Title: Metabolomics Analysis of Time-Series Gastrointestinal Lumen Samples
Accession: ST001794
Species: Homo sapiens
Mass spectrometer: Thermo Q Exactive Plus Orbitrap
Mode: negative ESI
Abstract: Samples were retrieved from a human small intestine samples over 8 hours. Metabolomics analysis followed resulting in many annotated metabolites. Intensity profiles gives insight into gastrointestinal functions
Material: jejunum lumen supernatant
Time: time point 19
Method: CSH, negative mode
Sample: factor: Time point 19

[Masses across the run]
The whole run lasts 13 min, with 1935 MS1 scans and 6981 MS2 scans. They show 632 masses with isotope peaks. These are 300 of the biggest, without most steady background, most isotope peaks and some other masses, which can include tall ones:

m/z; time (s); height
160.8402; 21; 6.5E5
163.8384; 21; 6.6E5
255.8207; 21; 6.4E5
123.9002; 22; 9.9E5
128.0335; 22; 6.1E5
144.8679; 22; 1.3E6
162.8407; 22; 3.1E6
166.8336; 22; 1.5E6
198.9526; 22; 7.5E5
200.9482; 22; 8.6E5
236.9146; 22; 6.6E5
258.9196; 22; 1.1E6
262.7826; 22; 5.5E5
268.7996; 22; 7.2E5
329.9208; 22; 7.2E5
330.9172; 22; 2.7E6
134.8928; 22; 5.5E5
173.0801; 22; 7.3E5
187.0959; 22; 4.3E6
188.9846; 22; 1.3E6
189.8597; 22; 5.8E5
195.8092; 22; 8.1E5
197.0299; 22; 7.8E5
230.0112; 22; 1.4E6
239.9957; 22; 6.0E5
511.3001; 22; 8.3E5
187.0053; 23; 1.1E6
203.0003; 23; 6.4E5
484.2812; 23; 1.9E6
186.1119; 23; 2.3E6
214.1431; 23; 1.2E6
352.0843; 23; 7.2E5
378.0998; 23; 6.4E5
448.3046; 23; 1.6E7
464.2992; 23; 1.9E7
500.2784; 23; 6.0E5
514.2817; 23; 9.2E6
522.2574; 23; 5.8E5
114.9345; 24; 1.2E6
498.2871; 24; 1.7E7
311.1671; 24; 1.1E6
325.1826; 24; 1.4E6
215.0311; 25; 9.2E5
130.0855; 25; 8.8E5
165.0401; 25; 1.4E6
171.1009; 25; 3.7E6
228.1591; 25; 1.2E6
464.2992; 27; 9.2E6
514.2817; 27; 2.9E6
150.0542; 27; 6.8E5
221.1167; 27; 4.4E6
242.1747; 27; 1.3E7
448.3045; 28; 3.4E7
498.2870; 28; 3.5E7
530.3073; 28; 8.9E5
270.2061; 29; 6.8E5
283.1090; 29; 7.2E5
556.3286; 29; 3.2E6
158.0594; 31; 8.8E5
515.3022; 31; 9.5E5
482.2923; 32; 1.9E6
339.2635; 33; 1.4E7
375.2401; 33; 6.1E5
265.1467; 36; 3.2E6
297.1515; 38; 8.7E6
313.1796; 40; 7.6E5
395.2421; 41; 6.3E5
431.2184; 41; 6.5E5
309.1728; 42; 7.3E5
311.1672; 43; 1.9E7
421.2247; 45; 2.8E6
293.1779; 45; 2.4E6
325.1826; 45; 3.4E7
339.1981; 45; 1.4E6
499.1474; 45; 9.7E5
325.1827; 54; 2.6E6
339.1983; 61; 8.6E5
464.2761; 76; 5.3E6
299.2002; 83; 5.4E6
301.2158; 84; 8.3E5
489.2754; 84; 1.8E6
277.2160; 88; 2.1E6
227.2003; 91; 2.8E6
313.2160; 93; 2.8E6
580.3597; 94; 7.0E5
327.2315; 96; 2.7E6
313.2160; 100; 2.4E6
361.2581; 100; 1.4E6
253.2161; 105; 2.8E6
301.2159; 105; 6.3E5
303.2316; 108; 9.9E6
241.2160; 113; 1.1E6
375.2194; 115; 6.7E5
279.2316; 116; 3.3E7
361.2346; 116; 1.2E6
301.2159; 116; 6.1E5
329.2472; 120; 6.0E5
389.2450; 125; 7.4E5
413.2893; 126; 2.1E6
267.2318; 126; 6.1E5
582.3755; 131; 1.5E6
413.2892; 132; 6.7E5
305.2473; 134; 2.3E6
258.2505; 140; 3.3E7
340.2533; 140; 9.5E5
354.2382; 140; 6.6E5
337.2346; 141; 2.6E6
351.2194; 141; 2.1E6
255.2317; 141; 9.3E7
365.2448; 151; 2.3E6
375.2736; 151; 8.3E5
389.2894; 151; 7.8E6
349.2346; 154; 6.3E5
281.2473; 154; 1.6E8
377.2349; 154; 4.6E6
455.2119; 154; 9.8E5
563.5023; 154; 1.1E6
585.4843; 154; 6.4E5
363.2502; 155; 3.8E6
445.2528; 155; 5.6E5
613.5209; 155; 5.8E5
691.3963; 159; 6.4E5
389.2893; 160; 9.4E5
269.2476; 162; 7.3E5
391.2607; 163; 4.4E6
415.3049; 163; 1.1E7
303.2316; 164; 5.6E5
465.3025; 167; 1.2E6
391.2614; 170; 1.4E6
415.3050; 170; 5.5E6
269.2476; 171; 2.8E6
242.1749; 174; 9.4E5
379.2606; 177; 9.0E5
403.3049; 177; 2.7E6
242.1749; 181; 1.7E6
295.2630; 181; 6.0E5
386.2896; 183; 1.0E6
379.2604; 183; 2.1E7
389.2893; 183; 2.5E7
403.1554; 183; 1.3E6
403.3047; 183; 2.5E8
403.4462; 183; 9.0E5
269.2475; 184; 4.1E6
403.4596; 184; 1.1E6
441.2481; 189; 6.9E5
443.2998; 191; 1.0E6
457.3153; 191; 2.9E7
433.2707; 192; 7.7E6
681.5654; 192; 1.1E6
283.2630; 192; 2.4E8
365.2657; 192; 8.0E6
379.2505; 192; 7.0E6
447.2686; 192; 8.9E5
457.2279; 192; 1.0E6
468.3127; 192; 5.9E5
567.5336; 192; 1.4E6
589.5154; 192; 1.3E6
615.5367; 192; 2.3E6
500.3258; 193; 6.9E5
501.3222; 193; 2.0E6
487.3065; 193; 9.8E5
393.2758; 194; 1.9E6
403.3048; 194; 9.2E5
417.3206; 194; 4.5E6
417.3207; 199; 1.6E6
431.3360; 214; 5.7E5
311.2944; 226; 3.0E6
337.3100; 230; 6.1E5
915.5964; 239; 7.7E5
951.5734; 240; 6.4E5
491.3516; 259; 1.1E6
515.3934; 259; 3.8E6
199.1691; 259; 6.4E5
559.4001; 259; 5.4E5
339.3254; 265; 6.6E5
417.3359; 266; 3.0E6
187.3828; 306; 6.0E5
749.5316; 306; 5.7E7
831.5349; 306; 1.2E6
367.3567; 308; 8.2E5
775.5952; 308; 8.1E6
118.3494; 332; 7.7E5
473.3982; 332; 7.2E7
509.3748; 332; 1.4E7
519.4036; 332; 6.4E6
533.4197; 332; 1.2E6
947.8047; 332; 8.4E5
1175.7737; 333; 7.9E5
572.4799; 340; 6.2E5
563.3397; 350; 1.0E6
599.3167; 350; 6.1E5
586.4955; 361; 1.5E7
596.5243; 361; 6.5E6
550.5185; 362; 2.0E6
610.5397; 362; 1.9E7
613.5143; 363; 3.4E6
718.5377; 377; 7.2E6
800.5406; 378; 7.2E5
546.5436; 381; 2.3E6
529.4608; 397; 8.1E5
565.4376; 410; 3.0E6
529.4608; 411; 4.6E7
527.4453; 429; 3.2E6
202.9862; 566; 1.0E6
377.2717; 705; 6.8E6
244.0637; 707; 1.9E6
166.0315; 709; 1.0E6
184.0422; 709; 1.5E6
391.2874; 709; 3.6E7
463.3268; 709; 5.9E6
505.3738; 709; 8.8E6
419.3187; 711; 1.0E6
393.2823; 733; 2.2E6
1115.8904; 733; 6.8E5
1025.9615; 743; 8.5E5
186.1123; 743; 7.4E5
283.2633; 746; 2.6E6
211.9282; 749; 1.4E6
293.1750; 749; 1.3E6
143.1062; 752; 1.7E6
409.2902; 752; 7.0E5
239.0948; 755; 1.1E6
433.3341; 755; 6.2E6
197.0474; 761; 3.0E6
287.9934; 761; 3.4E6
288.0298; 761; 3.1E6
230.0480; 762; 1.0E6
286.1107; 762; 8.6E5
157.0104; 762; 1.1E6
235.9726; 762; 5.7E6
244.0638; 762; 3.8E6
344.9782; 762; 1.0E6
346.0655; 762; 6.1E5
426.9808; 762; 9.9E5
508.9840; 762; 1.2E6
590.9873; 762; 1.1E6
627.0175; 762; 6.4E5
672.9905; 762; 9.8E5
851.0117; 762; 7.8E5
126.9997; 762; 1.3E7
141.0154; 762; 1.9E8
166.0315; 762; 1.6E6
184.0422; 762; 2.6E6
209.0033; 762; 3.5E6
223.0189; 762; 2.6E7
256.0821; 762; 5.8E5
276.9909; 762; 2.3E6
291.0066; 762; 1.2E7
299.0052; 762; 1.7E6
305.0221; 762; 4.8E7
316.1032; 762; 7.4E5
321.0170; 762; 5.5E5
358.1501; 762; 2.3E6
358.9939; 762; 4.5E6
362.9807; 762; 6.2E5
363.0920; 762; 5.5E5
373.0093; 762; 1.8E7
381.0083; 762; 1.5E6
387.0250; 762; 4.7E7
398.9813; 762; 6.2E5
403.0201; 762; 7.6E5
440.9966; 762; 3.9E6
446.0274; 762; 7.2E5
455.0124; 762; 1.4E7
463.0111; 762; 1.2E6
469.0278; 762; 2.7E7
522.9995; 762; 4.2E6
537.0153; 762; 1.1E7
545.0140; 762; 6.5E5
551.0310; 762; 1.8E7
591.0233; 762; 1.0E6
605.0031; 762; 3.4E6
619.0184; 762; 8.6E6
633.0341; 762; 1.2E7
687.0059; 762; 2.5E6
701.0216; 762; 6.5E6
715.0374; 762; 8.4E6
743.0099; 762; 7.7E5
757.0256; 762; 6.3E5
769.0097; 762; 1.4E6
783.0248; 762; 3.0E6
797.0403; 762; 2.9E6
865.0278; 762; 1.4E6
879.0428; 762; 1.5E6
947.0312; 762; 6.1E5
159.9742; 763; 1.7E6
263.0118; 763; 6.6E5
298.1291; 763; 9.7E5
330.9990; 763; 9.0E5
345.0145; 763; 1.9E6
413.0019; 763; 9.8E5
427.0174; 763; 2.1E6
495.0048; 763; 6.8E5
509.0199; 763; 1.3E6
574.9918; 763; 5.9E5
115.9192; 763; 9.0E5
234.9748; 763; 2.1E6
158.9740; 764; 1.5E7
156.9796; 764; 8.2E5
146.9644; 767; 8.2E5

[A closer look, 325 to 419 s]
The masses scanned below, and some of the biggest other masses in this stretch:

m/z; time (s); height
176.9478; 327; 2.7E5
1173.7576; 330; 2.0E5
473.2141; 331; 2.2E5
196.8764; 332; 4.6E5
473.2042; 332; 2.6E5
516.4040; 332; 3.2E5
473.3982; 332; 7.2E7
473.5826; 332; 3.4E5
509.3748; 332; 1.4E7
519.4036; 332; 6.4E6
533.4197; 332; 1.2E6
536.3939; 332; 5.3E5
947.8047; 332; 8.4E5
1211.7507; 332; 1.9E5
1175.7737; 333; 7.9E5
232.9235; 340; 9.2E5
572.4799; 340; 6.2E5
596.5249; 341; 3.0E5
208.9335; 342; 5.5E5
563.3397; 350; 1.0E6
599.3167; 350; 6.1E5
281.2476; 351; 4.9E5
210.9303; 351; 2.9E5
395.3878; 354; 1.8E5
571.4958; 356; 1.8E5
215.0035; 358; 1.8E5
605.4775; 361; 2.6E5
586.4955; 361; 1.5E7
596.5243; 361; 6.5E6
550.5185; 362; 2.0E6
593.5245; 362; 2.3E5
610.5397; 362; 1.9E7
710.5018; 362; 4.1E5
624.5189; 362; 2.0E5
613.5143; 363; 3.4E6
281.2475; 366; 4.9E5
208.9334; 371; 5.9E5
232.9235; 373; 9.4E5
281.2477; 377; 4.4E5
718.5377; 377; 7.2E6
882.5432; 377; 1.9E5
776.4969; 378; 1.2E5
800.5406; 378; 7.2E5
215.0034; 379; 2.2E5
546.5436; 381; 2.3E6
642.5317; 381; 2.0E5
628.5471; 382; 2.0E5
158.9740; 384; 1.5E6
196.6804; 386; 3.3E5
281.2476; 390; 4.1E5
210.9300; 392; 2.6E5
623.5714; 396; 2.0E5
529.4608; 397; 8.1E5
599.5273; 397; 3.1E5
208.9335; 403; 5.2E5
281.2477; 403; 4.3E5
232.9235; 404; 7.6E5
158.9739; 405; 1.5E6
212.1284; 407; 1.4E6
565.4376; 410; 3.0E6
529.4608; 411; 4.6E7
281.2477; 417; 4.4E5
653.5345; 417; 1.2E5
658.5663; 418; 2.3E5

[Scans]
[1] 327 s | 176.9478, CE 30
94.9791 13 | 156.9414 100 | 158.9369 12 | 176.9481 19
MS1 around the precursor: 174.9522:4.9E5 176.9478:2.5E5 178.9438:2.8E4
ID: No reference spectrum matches. No formula scored well. Neutral losses: H2O to 158.9369, HF to 156.9414.

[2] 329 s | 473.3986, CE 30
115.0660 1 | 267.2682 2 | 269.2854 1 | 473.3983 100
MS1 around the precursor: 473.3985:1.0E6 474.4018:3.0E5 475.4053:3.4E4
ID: Composition C31H53O3-; not identified further. A better scan would help confirm this.

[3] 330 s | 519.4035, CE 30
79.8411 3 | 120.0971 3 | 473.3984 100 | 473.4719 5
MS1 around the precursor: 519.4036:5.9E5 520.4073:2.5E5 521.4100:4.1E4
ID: Comes out with scan 2, and together they fit one molecule, C31H54O3, as [M-H]- there and [M+HCOO]- here. The ion is then C32H55O5-.
Peaks:
- m/z 473.3984 C31H53O3-

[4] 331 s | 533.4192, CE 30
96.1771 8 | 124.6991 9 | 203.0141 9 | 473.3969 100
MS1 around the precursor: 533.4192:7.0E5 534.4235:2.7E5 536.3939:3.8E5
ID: Appears at about the same time as scan 2, and together they fit one molecule, C31H54O3, as [M-H]- there and [M+CH3COO]- here. So this ion is probably C33H57O5-.

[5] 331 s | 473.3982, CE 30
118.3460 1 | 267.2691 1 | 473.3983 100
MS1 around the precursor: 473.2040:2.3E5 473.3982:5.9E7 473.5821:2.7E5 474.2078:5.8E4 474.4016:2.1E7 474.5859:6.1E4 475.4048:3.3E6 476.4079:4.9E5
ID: Composition C31H53O3-; not identified further. A better scan would help confirm this.

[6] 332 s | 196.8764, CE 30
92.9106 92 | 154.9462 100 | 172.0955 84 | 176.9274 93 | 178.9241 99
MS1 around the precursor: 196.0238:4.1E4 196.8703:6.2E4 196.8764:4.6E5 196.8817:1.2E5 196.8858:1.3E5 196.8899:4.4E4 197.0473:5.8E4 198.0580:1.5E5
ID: Reads as inorganic or metal-containing ion.

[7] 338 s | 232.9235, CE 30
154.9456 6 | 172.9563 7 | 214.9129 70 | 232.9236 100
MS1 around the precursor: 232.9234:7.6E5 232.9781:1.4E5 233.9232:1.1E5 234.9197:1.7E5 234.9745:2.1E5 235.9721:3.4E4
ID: Reads as inorganic or metal-containing ion.

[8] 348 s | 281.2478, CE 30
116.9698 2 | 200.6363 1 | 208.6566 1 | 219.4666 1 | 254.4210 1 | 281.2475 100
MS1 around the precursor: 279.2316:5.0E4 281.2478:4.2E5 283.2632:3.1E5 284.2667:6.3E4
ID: Tentative composition C18H33O2-. A better scan would help confirm this.

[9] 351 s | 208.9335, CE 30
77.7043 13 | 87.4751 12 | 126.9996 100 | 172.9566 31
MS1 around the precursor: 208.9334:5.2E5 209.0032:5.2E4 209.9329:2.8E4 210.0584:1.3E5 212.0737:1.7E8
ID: Reads as inorganic or metal-containing ion. A better scan would help confirm this.

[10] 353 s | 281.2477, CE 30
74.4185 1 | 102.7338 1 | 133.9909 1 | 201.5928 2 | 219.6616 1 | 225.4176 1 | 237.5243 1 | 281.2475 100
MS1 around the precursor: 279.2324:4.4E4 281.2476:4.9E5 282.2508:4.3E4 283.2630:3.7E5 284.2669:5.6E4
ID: Tentative composition C18H33O2-. A better scan would help confirm this.

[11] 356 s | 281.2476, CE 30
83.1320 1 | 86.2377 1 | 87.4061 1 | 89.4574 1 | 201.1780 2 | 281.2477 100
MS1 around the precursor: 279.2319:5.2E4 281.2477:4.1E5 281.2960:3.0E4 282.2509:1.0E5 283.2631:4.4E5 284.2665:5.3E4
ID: Tentative composition C18H33O2-. A better scan would help confirm this.

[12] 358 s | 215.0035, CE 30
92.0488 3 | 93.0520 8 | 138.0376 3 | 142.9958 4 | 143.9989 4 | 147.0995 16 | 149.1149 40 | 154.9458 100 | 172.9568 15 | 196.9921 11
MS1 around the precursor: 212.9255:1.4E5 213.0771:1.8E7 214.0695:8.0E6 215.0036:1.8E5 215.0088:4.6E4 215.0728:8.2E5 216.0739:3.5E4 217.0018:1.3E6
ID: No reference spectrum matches. No formula scored well. The spectrum may be mixed.

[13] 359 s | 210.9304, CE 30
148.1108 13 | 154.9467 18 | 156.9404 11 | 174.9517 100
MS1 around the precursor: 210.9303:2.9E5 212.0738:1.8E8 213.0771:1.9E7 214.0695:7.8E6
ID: Reads as inorganic or metal-containing ion.

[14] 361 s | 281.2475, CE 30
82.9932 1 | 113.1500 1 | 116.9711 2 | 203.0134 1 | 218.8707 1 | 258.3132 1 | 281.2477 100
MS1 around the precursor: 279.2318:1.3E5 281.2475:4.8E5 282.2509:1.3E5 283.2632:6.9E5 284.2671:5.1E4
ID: Tentative composition C18H33O2-. A better scan would help confirm this.

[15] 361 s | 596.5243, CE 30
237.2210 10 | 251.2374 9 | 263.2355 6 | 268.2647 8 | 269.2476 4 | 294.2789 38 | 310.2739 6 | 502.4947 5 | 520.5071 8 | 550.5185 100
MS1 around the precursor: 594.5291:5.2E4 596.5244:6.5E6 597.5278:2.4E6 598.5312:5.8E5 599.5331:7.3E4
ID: Composition C36H70NO5-; not identified further. A better scan would help confirm this.

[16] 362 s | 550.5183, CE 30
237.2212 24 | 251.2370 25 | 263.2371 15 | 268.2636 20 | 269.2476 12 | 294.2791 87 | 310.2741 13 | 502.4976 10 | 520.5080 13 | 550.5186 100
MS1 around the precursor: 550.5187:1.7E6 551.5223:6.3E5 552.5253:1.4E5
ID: Appears at about the same time as scan 15, and the two masses fit one molecule, C35H69NO3, as [M+HCOO]- there and [M-H]- here. That would make the ion C35H68NO3-.

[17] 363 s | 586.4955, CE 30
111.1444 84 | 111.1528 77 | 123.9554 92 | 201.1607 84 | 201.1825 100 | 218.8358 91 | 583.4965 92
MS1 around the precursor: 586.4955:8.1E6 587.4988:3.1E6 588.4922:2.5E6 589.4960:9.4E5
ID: Comes out with scan 15, and the two masses fit one molecule, C35H69NO3, as [M+HCOO]- there and [M+Cl]- here. That would make the ion C35H69ClNO3-.

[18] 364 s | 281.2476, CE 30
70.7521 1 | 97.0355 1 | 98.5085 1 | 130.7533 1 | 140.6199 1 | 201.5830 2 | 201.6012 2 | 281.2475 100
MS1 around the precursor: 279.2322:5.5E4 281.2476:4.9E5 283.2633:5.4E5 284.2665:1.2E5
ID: Tentative composition C18H33O2-. A better scan would help confirm this.

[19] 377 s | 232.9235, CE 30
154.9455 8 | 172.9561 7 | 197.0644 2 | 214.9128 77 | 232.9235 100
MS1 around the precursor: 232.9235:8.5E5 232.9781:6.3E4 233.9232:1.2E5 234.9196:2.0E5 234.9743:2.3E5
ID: Reads as inorganic or metal-containing ion.

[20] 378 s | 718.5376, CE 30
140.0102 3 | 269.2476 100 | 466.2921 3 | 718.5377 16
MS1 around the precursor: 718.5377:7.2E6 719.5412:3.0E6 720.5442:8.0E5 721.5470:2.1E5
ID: Tentative composition C39H77NO8P-. A better scan would help confirm this.

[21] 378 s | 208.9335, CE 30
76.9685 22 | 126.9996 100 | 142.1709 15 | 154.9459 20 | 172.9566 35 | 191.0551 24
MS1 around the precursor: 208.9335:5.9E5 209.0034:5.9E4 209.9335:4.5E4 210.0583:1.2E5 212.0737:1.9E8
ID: Reads as inorganic or metal-containing ion. A better scan would help confirm this.

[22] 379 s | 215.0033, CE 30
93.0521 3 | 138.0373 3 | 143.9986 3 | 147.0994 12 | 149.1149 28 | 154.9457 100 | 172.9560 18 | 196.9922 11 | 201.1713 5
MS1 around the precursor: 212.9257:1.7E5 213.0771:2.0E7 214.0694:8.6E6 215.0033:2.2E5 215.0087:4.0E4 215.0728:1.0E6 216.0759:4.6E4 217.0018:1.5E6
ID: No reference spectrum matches. No formula scored well. The spectrum may be mixed.

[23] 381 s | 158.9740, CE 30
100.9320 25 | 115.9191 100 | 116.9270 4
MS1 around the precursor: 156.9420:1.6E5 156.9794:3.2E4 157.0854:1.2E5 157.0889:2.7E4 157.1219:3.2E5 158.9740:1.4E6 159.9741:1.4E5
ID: Reads as inorganic or metal-containing ion.

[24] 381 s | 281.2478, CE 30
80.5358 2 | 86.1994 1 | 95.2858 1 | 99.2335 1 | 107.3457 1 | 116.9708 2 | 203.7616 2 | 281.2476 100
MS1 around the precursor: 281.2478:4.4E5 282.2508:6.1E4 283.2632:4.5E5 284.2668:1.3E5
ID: Composition C18H33O2-; not identified further. A better scan would help confirm this.

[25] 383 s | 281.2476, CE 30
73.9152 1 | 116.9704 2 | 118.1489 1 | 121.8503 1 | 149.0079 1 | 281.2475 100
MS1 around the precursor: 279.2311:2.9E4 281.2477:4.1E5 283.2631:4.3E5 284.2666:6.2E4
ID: Composition C18H33O2-; not identified further. A better scan would help confirm this.

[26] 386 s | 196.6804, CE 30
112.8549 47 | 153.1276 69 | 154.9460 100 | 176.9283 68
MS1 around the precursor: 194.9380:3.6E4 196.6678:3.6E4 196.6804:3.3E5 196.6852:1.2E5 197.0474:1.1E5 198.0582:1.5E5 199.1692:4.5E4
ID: Reads as inorganic or metal-containing ion.

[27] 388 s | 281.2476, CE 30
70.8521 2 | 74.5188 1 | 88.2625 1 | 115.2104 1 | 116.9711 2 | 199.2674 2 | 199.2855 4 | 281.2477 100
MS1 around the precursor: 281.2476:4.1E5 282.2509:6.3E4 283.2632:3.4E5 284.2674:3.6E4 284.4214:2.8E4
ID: Tentative composition C18H33O2-. A better scan would help confirm this.

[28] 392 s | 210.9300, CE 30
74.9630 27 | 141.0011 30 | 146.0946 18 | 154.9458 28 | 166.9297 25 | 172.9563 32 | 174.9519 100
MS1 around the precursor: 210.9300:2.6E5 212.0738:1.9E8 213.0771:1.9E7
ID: Reads as inorganic or metal-containing ion. A better scan would help confirm this.

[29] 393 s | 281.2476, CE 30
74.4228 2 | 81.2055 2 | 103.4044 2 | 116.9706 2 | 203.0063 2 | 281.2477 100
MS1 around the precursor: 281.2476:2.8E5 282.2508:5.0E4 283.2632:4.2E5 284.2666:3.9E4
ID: Composition C18H33O2-; not identified further. A better scan would help confirm this.

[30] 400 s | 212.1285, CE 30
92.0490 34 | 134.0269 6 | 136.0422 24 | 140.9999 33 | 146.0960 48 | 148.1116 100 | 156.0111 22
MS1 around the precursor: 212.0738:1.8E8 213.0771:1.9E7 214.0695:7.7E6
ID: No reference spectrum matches. Ranked ion formulas (unconfirmed): C11H18NO3- 0.19. Neutral losses: CH2O2 + H2O to 148.1116. The spectrum may be mixed.

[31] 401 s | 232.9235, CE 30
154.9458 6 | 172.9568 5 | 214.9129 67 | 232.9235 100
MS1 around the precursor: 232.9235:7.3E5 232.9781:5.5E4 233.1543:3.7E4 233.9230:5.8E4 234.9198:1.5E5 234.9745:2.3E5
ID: Reads as inorganic or metal-containing ion.

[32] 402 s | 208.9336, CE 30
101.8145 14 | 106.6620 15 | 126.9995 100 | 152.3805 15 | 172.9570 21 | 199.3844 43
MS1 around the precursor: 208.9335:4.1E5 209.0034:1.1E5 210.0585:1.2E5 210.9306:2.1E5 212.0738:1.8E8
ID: Tentative composition C7H4Cl3O-. A better scan would help confirm this. Some main peaks are unassigned, so the spectrum may be mixed.

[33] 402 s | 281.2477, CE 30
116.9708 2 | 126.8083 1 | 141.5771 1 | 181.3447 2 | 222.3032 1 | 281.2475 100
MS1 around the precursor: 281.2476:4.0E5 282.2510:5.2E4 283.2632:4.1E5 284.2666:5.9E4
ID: Tentative composition C18H33O2-. A better scan would help confirm this.

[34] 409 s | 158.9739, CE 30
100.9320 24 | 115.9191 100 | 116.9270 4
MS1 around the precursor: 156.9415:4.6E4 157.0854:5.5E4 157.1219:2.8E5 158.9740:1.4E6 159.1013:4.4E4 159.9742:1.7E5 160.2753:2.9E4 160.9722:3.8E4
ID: Reads as inorganic or metal-containing ion.

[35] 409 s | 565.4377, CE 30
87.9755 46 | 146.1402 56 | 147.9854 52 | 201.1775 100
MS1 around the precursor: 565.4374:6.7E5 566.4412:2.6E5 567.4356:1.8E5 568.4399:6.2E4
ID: Tentative composition C35H62ClO3-. This ion alone may not settle the call. Some main peaks are unassigned, so the spectrum may be mixed.

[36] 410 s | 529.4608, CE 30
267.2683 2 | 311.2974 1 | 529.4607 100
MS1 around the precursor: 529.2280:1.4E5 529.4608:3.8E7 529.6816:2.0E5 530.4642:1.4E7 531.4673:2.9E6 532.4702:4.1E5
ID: Tentative composition C35H61O3-. A better scan would help confirm this.

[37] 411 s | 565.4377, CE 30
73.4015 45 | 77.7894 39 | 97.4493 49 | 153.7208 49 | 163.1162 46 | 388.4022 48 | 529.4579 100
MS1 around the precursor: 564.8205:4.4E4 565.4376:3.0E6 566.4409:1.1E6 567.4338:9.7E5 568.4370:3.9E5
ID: Tentative composition C35H62ClO3-. This ion alone may not settle the call. Some main peaks are unassigned, so the spectrum may be mixed.

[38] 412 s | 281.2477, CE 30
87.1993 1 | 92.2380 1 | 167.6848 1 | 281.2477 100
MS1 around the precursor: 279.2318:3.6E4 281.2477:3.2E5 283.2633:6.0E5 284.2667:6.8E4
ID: Tentative composition C18H33O2-. A better scan would help confirm this.

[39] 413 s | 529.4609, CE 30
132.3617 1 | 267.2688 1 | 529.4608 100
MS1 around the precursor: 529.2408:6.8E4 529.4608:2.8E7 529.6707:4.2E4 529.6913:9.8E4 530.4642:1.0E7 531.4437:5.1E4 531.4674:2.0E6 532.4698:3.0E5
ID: Tentatively Irganox 1076, CCCCCCCCCCCCCCCCCCOC(=O)CCc1cc(C(C)(C)C)c(O)c(C(C)(C)C)c1 or a related isomer (C35H62O3, [M-H]-). Class: Fatty Acyls. A better scan would help confirm this.
Ranked candidates for C35H62O3 [M-H]-:
- Irganox 1076, CCCCCCCCCCCCCCCCCCOC(=O)CCc1cc(C(C)(C)C)c(O)c(C(C)(C)C)c1, p=0.27
- octadecyl 3-(2,3-ditert-butyl-4-hydroxyphenyl)propanoate, CCCCCCCCCCCCCCCCCCOC(=O)CCc1ccc(O)c(C(C)(C)C)c1C(C)(C)C, p=0.06
- octadecyl 3-(2,6-ditert-butyl-4-hydroxyphenyl)propanoate, CCCCCCCCCCCCCCCCCCOC(=O)CCc1c(C(C)(C)C)cc(O)cc1C(C)(C)C, p=0.05
- CCCCCCCCCCCC(CCCCCC)OC(=O)CCc1cc(C(C)(C)C)c(O)c(C(C)(C)C)c1, p=0.03
- octadecyl 3-(2,5-ditert-butyl-4-hydroxyphenyl)propanoate, CCCCCCCCCCCCCCCCCCOC(=O)CCc1cc(C(C)(C)C)c(O)cc1C(C)(C)C, p=0.03
- other, p=0.56
Peaks:
- m/z 267.2688 C18H35O-
- m/z 529.4608 C35H61O3- (precursor)

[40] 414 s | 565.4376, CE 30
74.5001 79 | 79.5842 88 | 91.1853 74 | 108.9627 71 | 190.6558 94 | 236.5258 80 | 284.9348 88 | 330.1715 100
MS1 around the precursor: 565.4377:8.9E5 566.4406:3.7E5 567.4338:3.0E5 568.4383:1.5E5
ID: Comes out with scan 39, and together they fit one molecule, C35H62O3, as [M-H]- there and [M+Cl]- here. That would make the ion C35H62ClO3-.

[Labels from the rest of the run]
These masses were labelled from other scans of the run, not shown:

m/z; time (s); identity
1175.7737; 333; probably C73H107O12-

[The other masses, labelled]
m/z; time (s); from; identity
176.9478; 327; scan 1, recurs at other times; not assigned (perhaps background, or a peak's tail)
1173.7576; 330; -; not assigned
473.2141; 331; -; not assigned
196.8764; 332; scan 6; probably an inorganic or metal-containing ion
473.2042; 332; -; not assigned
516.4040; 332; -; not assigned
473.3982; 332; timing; probably [M-H]- of the molecule that gives 533.4197 (C31H54O3)
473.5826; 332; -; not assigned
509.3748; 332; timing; probably [M+Cl]- of the molecule that gives 533.4197 (C31H54O3)
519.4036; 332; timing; probably [M+HCOO]- of the molecule that gives 533.4197 (C31H54O3)
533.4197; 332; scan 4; probably C33H57O5-, which with 473.3982, 519.4036, 509.3748, 536.3939 and 947.8047 fits [M+CH3COO]- of C31H54O3
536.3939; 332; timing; probably [M+NO3]- of the molecule that gives 533.4197 (C31H54O3)
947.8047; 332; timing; probably [2M-H]- of the molecule that gives 533.4197 (C31H54O3)
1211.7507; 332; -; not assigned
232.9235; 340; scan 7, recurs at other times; probably an inorganic or metal-containing ion (perhaps background, or a peak's tail)
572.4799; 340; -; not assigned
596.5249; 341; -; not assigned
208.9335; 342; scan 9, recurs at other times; probably an inorganic or metal-containing ion (perhaps background, or a peak's tail)
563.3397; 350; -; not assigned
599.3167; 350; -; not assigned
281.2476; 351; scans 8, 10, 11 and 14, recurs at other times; tentatively C18H33O2- (perhaps background, or a peak's tail)
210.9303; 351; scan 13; probably an inorganic or metal-containing ion
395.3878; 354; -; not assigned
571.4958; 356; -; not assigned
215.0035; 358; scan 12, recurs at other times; not assigned (perhaps background, or a peak's tail)
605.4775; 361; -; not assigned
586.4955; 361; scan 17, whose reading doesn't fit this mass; not assigned
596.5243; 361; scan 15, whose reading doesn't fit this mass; not assigned
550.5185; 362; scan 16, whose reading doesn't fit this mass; not assigned
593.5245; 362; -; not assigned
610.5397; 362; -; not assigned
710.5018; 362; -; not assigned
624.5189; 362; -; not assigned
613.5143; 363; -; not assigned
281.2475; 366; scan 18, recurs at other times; tentatively C18H33O2- (perhaps background, or a peak's tail)
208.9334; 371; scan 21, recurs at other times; probably an inorganic or metal-containing ion (perhaps background, or a peak's tail)
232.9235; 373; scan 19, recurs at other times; probably an inorganic or metal-containing ion (perhaps background, or a peak's tail)
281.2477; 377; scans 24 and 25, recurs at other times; probably C18H33O2- (perhaps background, or a peak's tail)
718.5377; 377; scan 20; tentatively C39H77NO8P-
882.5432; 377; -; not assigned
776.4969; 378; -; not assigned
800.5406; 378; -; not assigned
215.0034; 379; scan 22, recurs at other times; not assigned (perhaps background, or a peak's tail)
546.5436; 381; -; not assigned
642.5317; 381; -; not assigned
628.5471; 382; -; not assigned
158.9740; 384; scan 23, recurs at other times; probably an inorganic or metal-containing ion (perhaps background, or a peak's tail)
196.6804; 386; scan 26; probably an inorganic or metal-containing ion
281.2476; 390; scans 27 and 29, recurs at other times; tentatively C18H33O2- (perhaps background, or a peak's tail)
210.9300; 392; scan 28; probably an inorganic or metal-containing ion
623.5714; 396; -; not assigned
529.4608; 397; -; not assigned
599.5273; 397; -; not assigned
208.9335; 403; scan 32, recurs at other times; tentatively C7H4Cl3O- (the spectrum may be mixed) (perhaps background, or a peak's tail)
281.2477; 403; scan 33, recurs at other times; tentatively C18H33O2- (perhaps background, or a peak's tail)
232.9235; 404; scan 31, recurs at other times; probably an inorganic or metal-containing ion (perhaps background, or a peak's tail)
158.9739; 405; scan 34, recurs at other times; probably an inorganic or metal-containing ion (perhaps background, or a peak's tail)
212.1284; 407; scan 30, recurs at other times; not assigned (perhaps background, or a peak's tail)
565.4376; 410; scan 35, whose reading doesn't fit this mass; not assigned
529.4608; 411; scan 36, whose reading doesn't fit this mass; not assigned
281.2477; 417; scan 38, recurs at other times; tentatively C18H33O2- (perhaps background, or a peak's tail)
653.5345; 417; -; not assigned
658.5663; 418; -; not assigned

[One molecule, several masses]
- At 332 s, 6 masses probably come from one molecule, C31H54O3: 533.4197 [M+CH3COO]-, 473.3982 [M-H]-, 519.4036 [M+HCOO]-, 509.3748 [M+Cl]-, 536.3939 [M+NO3]- and 947.8047 [2M-H]-.